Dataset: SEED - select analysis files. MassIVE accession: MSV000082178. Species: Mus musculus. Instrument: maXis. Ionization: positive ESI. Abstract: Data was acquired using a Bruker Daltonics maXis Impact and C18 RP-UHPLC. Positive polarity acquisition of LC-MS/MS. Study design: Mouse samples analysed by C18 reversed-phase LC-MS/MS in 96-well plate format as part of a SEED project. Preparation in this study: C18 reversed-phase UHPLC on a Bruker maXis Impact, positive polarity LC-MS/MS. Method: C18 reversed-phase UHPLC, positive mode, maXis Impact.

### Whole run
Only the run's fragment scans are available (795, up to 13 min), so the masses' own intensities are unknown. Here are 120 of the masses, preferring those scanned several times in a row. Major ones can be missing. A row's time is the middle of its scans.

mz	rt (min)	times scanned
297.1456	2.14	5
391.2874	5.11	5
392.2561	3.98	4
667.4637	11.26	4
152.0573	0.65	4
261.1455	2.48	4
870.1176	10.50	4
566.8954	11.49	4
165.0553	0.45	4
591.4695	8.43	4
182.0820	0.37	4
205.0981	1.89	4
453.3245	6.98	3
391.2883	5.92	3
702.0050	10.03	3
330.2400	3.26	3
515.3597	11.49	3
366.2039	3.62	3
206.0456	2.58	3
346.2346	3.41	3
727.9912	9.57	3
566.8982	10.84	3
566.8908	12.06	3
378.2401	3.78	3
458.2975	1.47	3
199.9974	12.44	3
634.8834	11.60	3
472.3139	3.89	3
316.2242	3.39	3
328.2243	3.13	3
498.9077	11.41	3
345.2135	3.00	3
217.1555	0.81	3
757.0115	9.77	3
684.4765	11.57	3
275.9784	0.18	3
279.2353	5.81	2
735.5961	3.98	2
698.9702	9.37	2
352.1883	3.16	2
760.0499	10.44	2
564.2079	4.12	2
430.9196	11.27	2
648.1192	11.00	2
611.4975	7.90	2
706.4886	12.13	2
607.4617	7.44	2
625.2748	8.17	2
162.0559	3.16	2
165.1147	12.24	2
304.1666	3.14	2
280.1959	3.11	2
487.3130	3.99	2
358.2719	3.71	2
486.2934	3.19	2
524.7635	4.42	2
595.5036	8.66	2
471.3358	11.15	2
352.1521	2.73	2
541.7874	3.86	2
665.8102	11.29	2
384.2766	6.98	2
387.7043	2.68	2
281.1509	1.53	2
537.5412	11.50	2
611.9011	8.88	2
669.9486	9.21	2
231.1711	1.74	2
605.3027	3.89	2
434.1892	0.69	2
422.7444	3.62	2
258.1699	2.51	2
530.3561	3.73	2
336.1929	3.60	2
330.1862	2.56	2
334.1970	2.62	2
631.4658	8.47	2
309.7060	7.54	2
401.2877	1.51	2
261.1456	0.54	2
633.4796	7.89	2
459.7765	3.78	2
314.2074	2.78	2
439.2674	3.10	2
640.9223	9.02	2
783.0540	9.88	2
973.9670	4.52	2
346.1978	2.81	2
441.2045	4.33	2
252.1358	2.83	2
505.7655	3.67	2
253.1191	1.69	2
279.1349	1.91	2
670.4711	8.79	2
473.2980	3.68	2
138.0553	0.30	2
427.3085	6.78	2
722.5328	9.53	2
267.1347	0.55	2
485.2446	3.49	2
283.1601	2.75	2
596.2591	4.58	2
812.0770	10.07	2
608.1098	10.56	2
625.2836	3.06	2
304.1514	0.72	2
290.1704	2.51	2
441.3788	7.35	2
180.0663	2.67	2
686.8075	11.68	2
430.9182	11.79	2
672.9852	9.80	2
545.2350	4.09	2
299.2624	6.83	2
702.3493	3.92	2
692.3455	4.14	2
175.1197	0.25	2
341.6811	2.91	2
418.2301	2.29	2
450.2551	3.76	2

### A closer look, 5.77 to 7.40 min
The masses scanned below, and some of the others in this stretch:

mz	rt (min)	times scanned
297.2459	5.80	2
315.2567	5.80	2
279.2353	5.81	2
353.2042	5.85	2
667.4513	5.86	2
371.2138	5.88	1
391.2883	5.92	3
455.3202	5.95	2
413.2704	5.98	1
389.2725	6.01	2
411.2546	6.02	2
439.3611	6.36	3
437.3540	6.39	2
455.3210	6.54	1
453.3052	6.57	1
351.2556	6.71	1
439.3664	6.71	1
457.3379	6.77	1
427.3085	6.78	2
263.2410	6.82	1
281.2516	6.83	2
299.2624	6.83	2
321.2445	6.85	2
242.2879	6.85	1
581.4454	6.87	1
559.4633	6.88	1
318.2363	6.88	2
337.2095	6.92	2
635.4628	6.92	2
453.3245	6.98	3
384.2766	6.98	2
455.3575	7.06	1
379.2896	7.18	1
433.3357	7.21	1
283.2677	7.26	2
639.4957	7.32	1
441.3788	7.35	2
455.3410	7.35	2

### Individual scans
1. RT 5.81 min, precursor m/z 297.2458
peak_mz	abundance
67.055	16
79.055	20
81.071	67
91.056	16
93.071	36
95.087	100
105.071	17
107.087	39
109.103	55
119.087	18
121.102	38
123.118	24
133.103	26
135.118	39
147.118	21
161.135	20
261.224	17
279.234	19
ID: A weak lead: FA 18:2;O, C18H32O3, [M+H]+.
Peak assignments:
- 67.055 = C5H7+
- 79.055 = C6H7+
- 81.071 = C6H9+
- 91.056 = C7H7+
- 93.071 = C7H9+
- 95.087 = C7H11+
- 105.071 = C8H9+
- 107.087 = C8H11+
- 109.103 = C8H13+
- 119.087 = C9H11+
- 121.102 = C9H13+
- 123.118 = C9H15+
- 133.103 = C10H13+
- 135.118 = C10H15+
- 147.118 = C11H15+
- 261.224 = C18H29O+ (2 H2O lost)
- 279.234 = C18H31O2+ (H2O lost)

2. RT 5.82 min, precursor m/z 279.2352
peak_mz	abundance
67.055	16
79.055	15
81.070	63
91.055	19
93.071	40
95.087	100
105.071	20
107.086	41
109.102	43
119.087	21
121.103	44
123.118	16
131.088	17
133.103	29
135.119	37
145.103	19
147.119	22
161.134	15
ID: Elutes with scan 1, and together they fit one molecule, C18H32O3, as [M+H]+ there and [M+H-H2O]+ here. So this ion is probably C18H31O2+.
Peak assignments:
- 67.055 = C5H7+
- 79.055 = C6H7+
- 81.070 = C6H9+
- 91.055 = C7H7+
- 93.071 = C7H9+
- 95.087 = C7H11+
- 105.071 = C8H9+
- 107.086 = C8H11+
- 109.102 = C8H13+
- 119.087 = C9H11+
- 121.103 = C9H13+
- 123.118 = C9H15+
- 131.088 = C10H11+
- 133.103 = C10H13+
- 135.119 = C10H15+
- 161.134 = C12H17+

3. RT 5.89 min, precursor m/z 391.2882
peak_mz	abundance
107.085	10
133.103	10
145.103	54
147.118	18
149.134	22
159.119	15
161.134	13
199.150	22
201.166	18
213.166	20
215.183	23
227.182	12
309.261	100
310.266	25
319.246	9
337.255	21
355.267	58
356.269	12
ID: [M+H]+ of C24H38O4; best candidate, uncertain: 12-Ketolithocholic acid, CC(CCC(=O)O)C1CCC2C3CCC4CC(O)CCC4(C)C3CC(=O)C12C.
Peak assignments:
- 107.085 = C8H11+
- 133.103 = C10H13+
- 145.103 = C11H13+
- 147.118 = C11H15+
- 149.134 = C11H17+
- 159.119 = C12H15+
- 161.134 = C12H17+
- 199.150 = C15H19+
- 201.166 = C15H21+
- 213.166 = C16H21+
- 215.183 = C16H23+
- 227.182 = C17H23+
- 309.261 = C23H33+
- 319.246 = C24H31+
- 337.255 = C24H33O+ (3 H2O lost)
- 355.267 = C24H35O2+ (2 H2O lost)
Chance of each structure for C24H38O4 [M+H]+:
- 0.57 12-Ketolithocholic acid, CC(CCC(=O)O)C1CCC2C3CCC4CC(O)CCC4(C)C3CC(=O)C12C
- 0.07 CC(CCC(=O)O)C1CCC2C3CCC4CCCCC4(C)C3C(=O)C(O)C12C
- 0.04 3beta-Hydroxy-11-oxo-5beta-cholan-24-oic Acid, CC(CCC(=O)O)C1CCC2C3CCC4CC(O)CCC4(C)C3C(=O)CC12C
- 0.04 3a,7k-chenodeoxy-cholic-acid, CC(CCC(=O)O)C1CCC2C3C(=O)CC4CC(O)CCC4(C)C3CCC12C
- 0.04 7beta-Hydroxy-12-oxo-5beta-cholan-24-oic Acid, CC(CCC(=O)O)C1CCC2C3C(O)CC4CCCCC4(C)C3CC(=O)C12C
- 0.24 not listed

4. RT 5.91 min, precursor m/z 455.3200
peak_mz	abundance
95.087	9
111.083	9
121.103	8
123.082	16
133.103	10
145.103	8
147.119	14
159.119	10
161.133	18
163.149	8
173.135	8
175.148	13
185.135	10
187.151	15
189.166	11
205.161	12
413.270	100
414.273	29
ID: Ion formula C29H43O4+; adduct and structure open. A better scan would help confirm this.
Peak assignments:
- 95.087 = C7H11+
- 121.103 = C9H13+
- 123.082 = C8H11O+
- 133.103 = C10H13+
- 145.103 = C11H13+
- 147.119 = C11H15+
- 159.119 = C12H15+
- 161.133 = C12H17+
- 163.149 = C12H19+
- 175.148 = C13H19+
- 187.151 = C14H19+
- 189.166 = C14H21+
- 205.161 = C14H21O+
- 413.270 = C26H37O4+ (C3H6 lost)

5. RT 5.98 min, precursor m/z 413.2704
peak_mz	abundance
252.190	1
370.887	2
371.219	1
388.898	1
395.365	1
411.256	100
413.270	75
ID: Comes out with scan 3, and the two masses fit one molecule, C24H38O4, as [M+H]+ there and [M+Na]+ here. That would make the ion C24H38NaO4+.

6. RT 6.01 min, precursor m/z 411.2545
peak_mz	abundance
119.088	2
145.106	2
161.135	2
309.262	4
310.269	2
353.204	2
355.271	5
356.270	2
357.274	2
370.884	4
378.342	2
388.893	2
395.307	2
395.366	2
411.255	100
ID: Ion formula C24H36NaO4+; adduct and structure open. A better scan would help confirm this.

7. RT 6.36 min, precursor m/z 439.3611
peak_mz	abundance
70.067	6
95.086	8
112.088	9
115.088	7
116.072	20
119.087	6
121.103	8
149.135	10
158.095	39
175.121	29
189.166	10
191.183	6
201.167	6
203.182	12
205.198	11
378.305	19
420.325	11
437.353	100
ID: Ion formula C30H47O2+; adduct and structure open. A better scan would help confirm this. Some main peaks are unassigned, so the spectrum may be mixed.

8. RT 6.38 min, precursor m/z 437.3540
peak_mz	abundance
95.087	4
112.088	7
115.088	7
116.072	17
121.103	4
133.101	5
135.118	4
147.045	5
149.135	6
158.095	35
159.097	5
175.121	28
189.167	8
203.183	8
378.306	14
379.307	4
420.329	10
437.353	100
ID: Likely the lipid FA 18:2 amide of arginine (C24H44N4O3, [M+H]+).
Peak assignments:
- 95.087 = C7H11+
- 112.088 = C5H10N3+
- 115.088 = C5H11N2O+
- 116.072 = C5H10NO2+
- 121.103 = C9H13+
- 133.101 = C10H13+
- 135.118 = C10H15+
- 147.045 = C9H7O2+
- 189.167 = C14H21+
- 437.353 = precursor

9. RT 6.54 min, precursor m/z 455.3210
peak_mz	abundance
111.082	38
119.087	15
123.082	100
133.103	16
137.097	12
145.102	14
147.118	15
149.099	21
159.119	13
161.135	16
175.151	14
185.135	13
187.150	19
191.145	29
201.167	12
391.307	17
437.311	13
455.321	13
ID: Likely formula C29H42O4 ([M+H]+, ion C29H43O4+).
Peak assignments:
- 111.082 = C7H11O+
- 119.087 = C9H11+
- 123.082 = C8H11O+
- 133.103 = C10H13+
- 137.097 = C9H13O+
- 145.102 = C11H13+
- 147.118 = C11H15+
- 159.119 = C12H15+
- 185.135 = C14H17+
- 187.150 = C14H19+
- 191.145 = C13H19O+
- 437.311 = C29H41O3+ (H2O lost)
- 455.321 = precursor

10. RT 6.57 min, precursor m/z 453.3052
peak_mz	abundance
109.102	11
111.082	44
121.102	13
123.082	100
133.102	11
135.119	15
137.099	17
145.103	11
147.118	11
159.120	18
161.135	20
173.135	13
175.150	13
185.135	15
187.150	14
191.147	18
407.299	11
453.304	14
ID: Likely formula C29H40O4 ([M+H]+, ion C29H41O4+).
Peak assignments:
- 109.102 = C8H13+
- 111.082 = C7H11O+
- 121.102 = C9H13+
- 123.082 = C8H11O+
- 133.102 = C10H13+
- 135.119 = C10H15+
- 145.103 = C11H13+
- 147.118 = C11H15+
- 161.135 = C12H17+
- 173.135 = C13H17+
- 175.150 = C13H19+
- 187.150 = C14H19+
- 407.299 = C28H39O2+ (CH2O2 lost)
- 453.304 = precursor

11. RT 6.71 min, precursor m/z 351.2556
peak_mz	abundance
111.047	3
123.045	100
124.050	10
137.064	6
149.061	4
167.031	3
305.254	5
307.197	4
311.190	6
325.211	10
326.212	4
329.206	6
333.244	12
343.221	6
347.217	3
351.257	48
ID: Best ion formula, uncertain: C19H36NaO4+. This ion alone may not settle the call.
Peak assignments:
- 123.045 = C7H7O2+
- 333.244 = C19H34NaO3+ (H2O lost)
- 351.257 = precursor

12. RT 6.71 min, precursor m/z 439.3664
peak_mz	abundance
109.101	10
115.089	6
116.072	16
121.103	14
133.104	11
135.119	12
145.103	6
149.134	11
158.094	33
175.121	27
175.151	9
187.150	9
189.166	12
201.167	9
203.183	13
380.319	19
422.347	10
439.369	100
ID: Likely the lipid FA 18:1 amide of arginine (C24H46N4O3, [M+H]+).
Peak assignments:
- 109.101 = C8H13+
- 116.072 = C5H10NO2+
- 135.119 = C10H15+
- 145.103 = C11H13+
- 149.134 = C11H17+
- 158.094 = C6H12N3O2+
- 175.121 = C6H15N4O2+
- 187.150 = C14H19+
- 189.166 = C14H21+
- 201.167 = C15H21+
- 380.319 = C23H42NO3+ (CH5N3 lost)
- 439.369 = precursor

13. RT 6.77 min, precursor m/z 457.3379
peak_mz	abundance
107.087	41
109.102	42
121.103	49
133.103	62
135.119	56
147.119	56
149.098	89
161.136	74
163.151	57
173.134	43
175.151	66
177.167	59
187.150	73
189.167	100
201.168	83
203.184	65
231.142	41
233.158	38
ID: Ion formula C29H45O4+; adduct and structure open. A better scan would help confirm this. Some main peaks are unassigned, so the spectrum may be mixed.

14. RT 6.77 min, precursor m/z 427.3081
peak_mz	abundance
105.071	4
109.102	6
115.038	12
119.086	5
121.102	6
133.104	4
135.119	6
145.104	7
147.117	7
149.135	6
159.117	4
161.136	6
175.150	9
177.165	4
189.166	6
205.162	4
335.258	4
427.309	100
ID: Best ion formula, uncertain: C24H43O6+. The call may need more than this one scan.
Peak assignments:
- 105.071 = C8H9+
- 109.102 = C8H13+
- 119.086 = C9H11+
- 121.102 = C9H13+
- 147.117 = C11H15+
- 159.117 = C12H15+
- 175.150 = C13H19+
- 177.165 = C13H21+
- 189.166 = C14H21+
- 335.258 = C21H35O3+ (C3H8O3 lost)
- 427.309 = precursor

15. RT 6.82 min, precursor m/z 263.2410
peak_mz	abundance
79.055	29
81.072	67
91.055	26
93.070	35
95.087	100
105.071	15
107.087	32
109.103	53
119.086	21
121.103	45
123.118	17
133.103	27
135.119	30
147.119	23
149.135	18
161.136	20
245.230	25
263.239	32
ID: Likely formula C18H30O ([M+H]+, ion C18H31O+).
Peak assignments:
- 79.055 = C6H7+
- 81.072 = C6H9+
- 91.055 = C7H7+
- 93.070 = C7H9+
- 95.087 = C7H11+
- 105.071 = C8H9+
- 107.087 = C8H11+
- 109.103 = C8H13+
- 119.086 = C9H11+
- 121.103 = C9H13+
- 123.118 = C9H15+
- 133.103 = C10H13+
- 135.119 = C10H15+
- 147.119 = C11H15+
- 245.230 = C18H29+ (H2O lost)
- 263.239 = precursor

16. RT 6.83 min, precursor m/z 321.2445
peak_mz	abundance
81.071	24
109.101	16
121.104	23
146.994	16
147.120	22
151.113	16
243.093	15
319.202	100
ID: Ion formula C18H34NaO3+; adduct and structure open. This ion alone may not settle the call.

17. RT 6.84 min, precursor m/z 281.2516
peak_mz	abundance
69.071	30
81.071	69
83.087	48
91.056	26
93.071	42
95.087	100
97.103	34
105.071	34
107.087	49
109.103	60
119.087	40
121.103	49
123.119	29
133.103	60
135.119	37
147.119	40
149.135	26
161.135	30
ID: Best ion formula, uncertain: C18H33O2+.
Peak assignments:
- 69.071 = C5H9+
- 81.071 = C6H9+
- 83.087 = C6H11+
- 91.056 = C7H7+
- 93.071 = C7H9+
- 95.087 = C7H11+
- 97.103 = C7H13+
- 105.071 = C8H9+
- 107.087 = C8H11+
- 109.103 = C8H13+
- 119.087 = C9H11+
- 121.103 = C9H13+
- 123.119 = C9H15+
- 149.135 = C11H17+

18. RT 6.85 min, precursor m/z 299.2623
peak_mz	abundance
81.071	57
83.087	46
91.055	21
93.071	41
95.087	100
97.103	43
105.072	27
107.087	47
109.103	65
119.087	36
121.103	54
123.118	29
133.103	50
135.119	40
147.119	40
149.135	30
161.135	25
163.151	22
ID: A weak lead: FA 18:1;O, C18H34O3, [M+H]+.
Peak assignments:
- 81.071 = C6H9+
- 83.087 = C6H11+
- 91.055 = C7H7+
- 93.071 = C7H9+
- 95.087 = C7H11+
- 97.103 = C7H13+
- 105.072 = C8H9+
- 107.087 = C8H11+
- 109.103 = C8H13+
- 119.087 = C9H11+
- 121.103 = C9H13+
- 123.118 = C9H15+
- 133.103 = C10H13+
- 135.119 = C10H15+
- 161.135 = C12H17+

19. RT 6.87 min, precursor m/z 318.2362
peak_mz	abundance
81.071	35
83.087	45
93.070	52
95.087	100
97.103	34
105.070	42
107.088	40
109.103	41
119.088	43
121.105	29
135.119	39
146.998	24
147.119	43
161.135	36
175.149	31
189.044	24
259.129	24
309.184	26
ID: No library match. No confident formula. Fragments with one fitting formula: 109.103 C8H13+, 95.087 C7H11+, 93.070 C7H9+, 83.087 C6H11+, 81.071 C6H9+.

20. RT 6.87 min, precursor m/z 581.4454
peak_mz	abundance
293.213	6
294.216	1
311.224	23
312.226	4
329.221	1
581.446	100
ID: Likely formula C32H62O7 ([M+Na]+, ion C32H62NaO7+).

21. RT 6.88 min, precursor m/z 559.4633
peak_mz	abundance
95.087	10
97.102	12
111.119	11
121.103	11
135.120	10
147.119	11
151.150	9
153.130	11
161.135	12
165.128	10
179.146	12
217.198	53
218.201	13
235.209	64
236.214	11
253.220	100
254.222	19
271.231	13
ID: Appears at about the same time as scan 20, and the two masses fit one molecule, C32H62O7, as [M+Na]+ there and [M+H]+ here. The ion is then C32H63O7+.
Peak assignments:
- 95.087 = C7H11+
- 97.102 = C7H13+
- 121.103 = C9H13+
- 147.119 = C11H15+
- 151.150 = C11H19+
- 165.128 = C11H17O+
- 217.198 = C16H25+
- 235.209 = C16H27O+
- 253.220 = C16H29O2+
- 271.231 = C16H31O3+
Chance of each structure for C32H62O7 [M+H]+:
- 0.07 O=C(O)CCCCCCCCC(O)CCCCCCOC(=O)CCCCCCCCC(O)CCCCCCO
- 0.06 O=C(O)CCCCCCCCC(CCCCCCO)OC(=O)CCCCCCCCC(O)CCCCCCO
- 0.87 not listed

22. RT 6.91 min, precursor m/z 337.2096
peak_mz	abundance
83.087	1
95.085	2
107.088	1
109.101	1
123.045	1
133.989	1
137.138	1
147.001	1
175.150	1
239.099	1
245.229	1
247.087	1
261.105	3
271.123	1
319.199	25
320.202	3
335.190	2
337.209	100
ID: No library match. No confident formula. Losses from the precursor: H2O to 319.199. Fragments with one fitting formula: 83.087 C6H11+.

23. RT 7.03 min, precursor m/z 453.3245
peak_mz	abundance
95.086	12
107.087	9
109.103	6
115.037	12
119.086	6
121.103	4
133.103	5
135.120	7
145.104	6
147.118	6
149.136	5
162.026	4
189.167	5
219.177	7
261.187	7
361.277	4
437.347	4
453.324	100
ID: Best ion formula, uncertain: C24H46NaO6+. A better scan would help confirm this.
Peak assignments:
- 95.086 = C7H11+
- 107.087 = C8H11+
- 115.037 = C3H8NaO3+
- 119.086 = C9H11+
- 121.103 = C9H13+
- 147.118 = C11H15+
- 219.177 = C15H23O+
- 361.277 = C23H37O3+
- 453.324 = precursor

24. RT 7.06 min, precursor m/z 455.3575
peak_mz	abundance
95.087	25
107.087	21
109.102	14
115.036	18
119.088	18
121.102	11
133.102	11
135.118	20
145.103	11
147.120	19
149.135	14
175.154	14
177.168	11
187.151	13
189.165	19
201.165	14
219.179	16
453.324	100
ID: Ion formula C30H47O3+; adduct and structure open. Some main peaks are unassigned, so the spectrum may be mixed.

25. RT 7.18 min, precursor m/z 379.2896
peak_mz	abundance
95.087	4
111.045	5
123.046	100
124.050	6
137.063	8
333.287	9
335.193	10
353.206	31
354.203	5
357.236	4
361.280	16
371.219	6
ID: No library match. No confident formula. Losses from the precursor: H2O to 361.280. Fragments with one fitting formula: 123.046 C7H7O2+.

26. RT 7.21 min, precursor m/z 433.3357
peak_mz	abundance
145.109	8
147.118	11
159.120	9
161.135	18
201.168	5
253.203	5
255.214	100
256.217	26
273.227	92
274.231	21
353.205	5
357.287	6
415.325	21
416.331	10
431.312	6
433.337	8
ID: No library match. Formula candidates: C24H49O4S+ 0.27. Losses from the precursor: H2O to 415.325. Fragments with one fitting formula: 147.118 C11H15+.

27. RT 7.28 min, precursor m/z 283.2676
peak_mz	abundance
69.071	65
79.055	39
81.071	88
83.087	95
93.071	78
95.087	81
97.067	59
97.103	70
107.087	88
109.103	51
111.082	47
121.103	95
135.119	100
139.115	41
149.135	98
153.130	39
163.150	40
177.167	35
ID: Ion formula C18H35O2+; adduct and structure open.
Peak assignments:
- 69.071 = C5H9+
- 79.055 = C6H7+
- 81.071 = C6H9+
- 83.087 = C6H11+
- 93.071 = C7H9+
- 95.087 = C7H11+
- 97.067 = C6H9O+
- 97.103 = C7H13+
- 107.087 = C8H11+
- 109.103 = C8H13+
- 111.082 = C7H11O+
- 121.103 = C9H13+

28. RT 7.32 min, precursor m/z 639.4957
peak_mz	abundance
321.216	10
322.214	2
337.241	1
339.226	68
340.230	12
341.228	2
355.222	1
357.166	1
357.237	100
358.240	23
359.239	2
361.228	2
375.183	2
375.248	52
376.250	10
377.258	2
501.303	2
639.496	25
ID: Best ion formula, uncertain: C36H67N2O7+. The call may need more than this one scan.
Peak assignments:
- 357.237 = C18H33N2O5+
- 639.496 = precursor
Chance of each structure for C36H66N2O7 [M+H]+:
- 0.22 CC(C)CCCCCCCC=CCCC(=O)OC(CCCCCCCCCCC(C)C)CC(=O)NCC(=O)NC(CO)C(=O)O
- 0.08 CCCCCC=CCCCCCCCC(=O)OC(CCCCCCCC)CCCCCCC(=O)NCC(=O)NC(CO)C(=O)O
- 0.70 not listed

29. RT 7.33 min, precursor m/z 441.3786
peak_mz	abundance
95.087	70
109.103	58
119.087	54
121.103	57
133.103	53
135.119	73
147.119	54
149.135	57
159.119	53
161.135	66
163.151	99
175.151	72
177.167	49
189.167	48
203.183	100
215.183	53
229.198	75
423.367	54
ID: Best ion formula, uncertain: C30H49O2+. A better scan would help confirm this. Some main peaks are unassigned, so the spectrum may be mixed.

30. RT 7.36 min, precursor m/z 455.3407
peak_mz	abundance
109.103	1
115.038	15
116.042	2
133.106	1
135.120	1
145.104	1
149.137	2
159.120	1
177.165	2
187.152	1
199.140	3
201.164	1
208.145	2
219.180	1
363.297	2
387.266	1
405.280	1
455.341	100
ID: Likely formula C24H48O6 ([M+Na]+, ion C24H48NaO6+). A better scan would help confirm this.
Peak assignments:
- 109.103 = C8H13+
- 177.165 = C13H21+
- 455.341 = precursor

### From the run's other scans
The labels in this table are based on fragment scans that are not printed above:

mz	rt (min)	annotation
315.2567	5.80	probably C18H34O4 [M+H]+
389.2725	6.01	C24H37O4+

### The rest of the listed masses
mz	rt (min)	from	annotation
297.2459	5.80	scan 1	tentatively FA 18:2;O, C18H32O3 [M+H]+
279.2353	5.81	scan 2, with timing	probably [M+H-H2O]+ of the molecule that gives 297.2459 (tentatively FA 18:2;O)
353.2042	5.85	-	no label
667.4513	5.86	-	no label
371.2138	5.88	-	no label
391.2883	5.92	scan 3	tentatively 12-Ketolithocholic acid, C24H38O4 [M+H]+
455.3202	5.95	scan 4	probably C29H43O4+
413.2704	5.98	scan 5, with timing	probably [M+Na]+ of the molecule that gives 391.2883 (tentatively 12-Ketolithocholic acid)
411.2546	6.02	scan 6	probably C24H36NaO4+
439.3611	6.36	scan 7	probably C30H47O2+ (the spectrum may be mixed)
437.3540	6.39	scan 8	likely FA 18:2 amide of arginine, C24H44N4O3 [M+H]+
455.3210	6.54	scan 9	probably C29H42O4 [M+H]+
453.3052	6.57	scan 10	probably C29H40O4 [M+H]+
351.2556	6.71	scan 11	tentatively C19H36NaO4+
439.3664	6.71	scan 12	likely FA 18:1 amide of arginine, C24H46N4O3 [M+H]+
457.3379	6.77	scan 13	probably C29H45O4+ (the spectrum may be mixed)
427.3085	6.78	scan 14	tentatively C24H43O6+
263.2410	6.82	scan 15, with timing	probably [M+H-2H2O]+ of the molecule that gives 299.2624 (tentatively FA 18:1;O)
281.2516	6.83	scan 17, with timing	probably [M+H-H2O]+ of the molecule that gives 299.2624 (tentatively FA 18:1;O)
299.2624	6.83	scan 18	tentatively FA 18:1;O, C18H34O3 [M+H]+
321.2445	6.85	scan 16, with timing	probably [M+Na]+ of the molecule that gives 299.2624 (tentatively FA 18:1;O)
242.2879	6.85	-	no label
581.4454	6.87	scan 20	probably C32H62O7 [M+Na]+
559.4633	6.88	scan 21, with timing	probably [M+H]+ of the molecule that gives 581.4454 (C32H62O7)
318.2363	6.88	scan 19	no label
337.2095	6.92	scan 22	no label
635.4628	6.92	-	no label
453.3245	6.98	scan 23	tentatively C24H46NaO6+
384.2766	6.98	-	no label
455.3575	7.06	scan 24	probably C30H47O3+ (the spectrum may be mixed)
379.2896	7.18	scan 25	no label
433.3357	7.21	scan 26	no label
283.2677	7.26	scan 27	C18H35O2+
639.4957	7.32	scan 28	tentatively C36H67N2O7+
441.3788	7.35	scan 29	tentatively C30H49O2+ (the spectrum may be mixed)
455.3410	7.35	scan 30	probably C24H48O6 [M+Na]+

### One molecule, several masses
- At 5.80 min, 2 masses probably come from one molecule, tentatively FA 18:2;O (C18H32O3): 297.2459 [M+H]+ and 279.2353 [M+H-H2O]+.
- At 5.92 min, 2 masses probably come from one molecule, tentatively 12-Ketolithocholic acid (C24H38O4): 391.2883 [M+H]+ and 413.2704 [M+Na]+.
- At 6.83 min, 4 masses probably come from one molecule, tentatively FA 18:1;O (C18H34O3): 299.2624 [M+H]+, 321.2445 [M+Na]+, 281.2516 [M+H-H2O]+ and 263.2410 [M+H-2H2O]+.
- At 6.87 min, 2 masses probably come from one molecule, C32H62O7: 581.4454 [M+Na]+ and 559.4633 [M+H]+.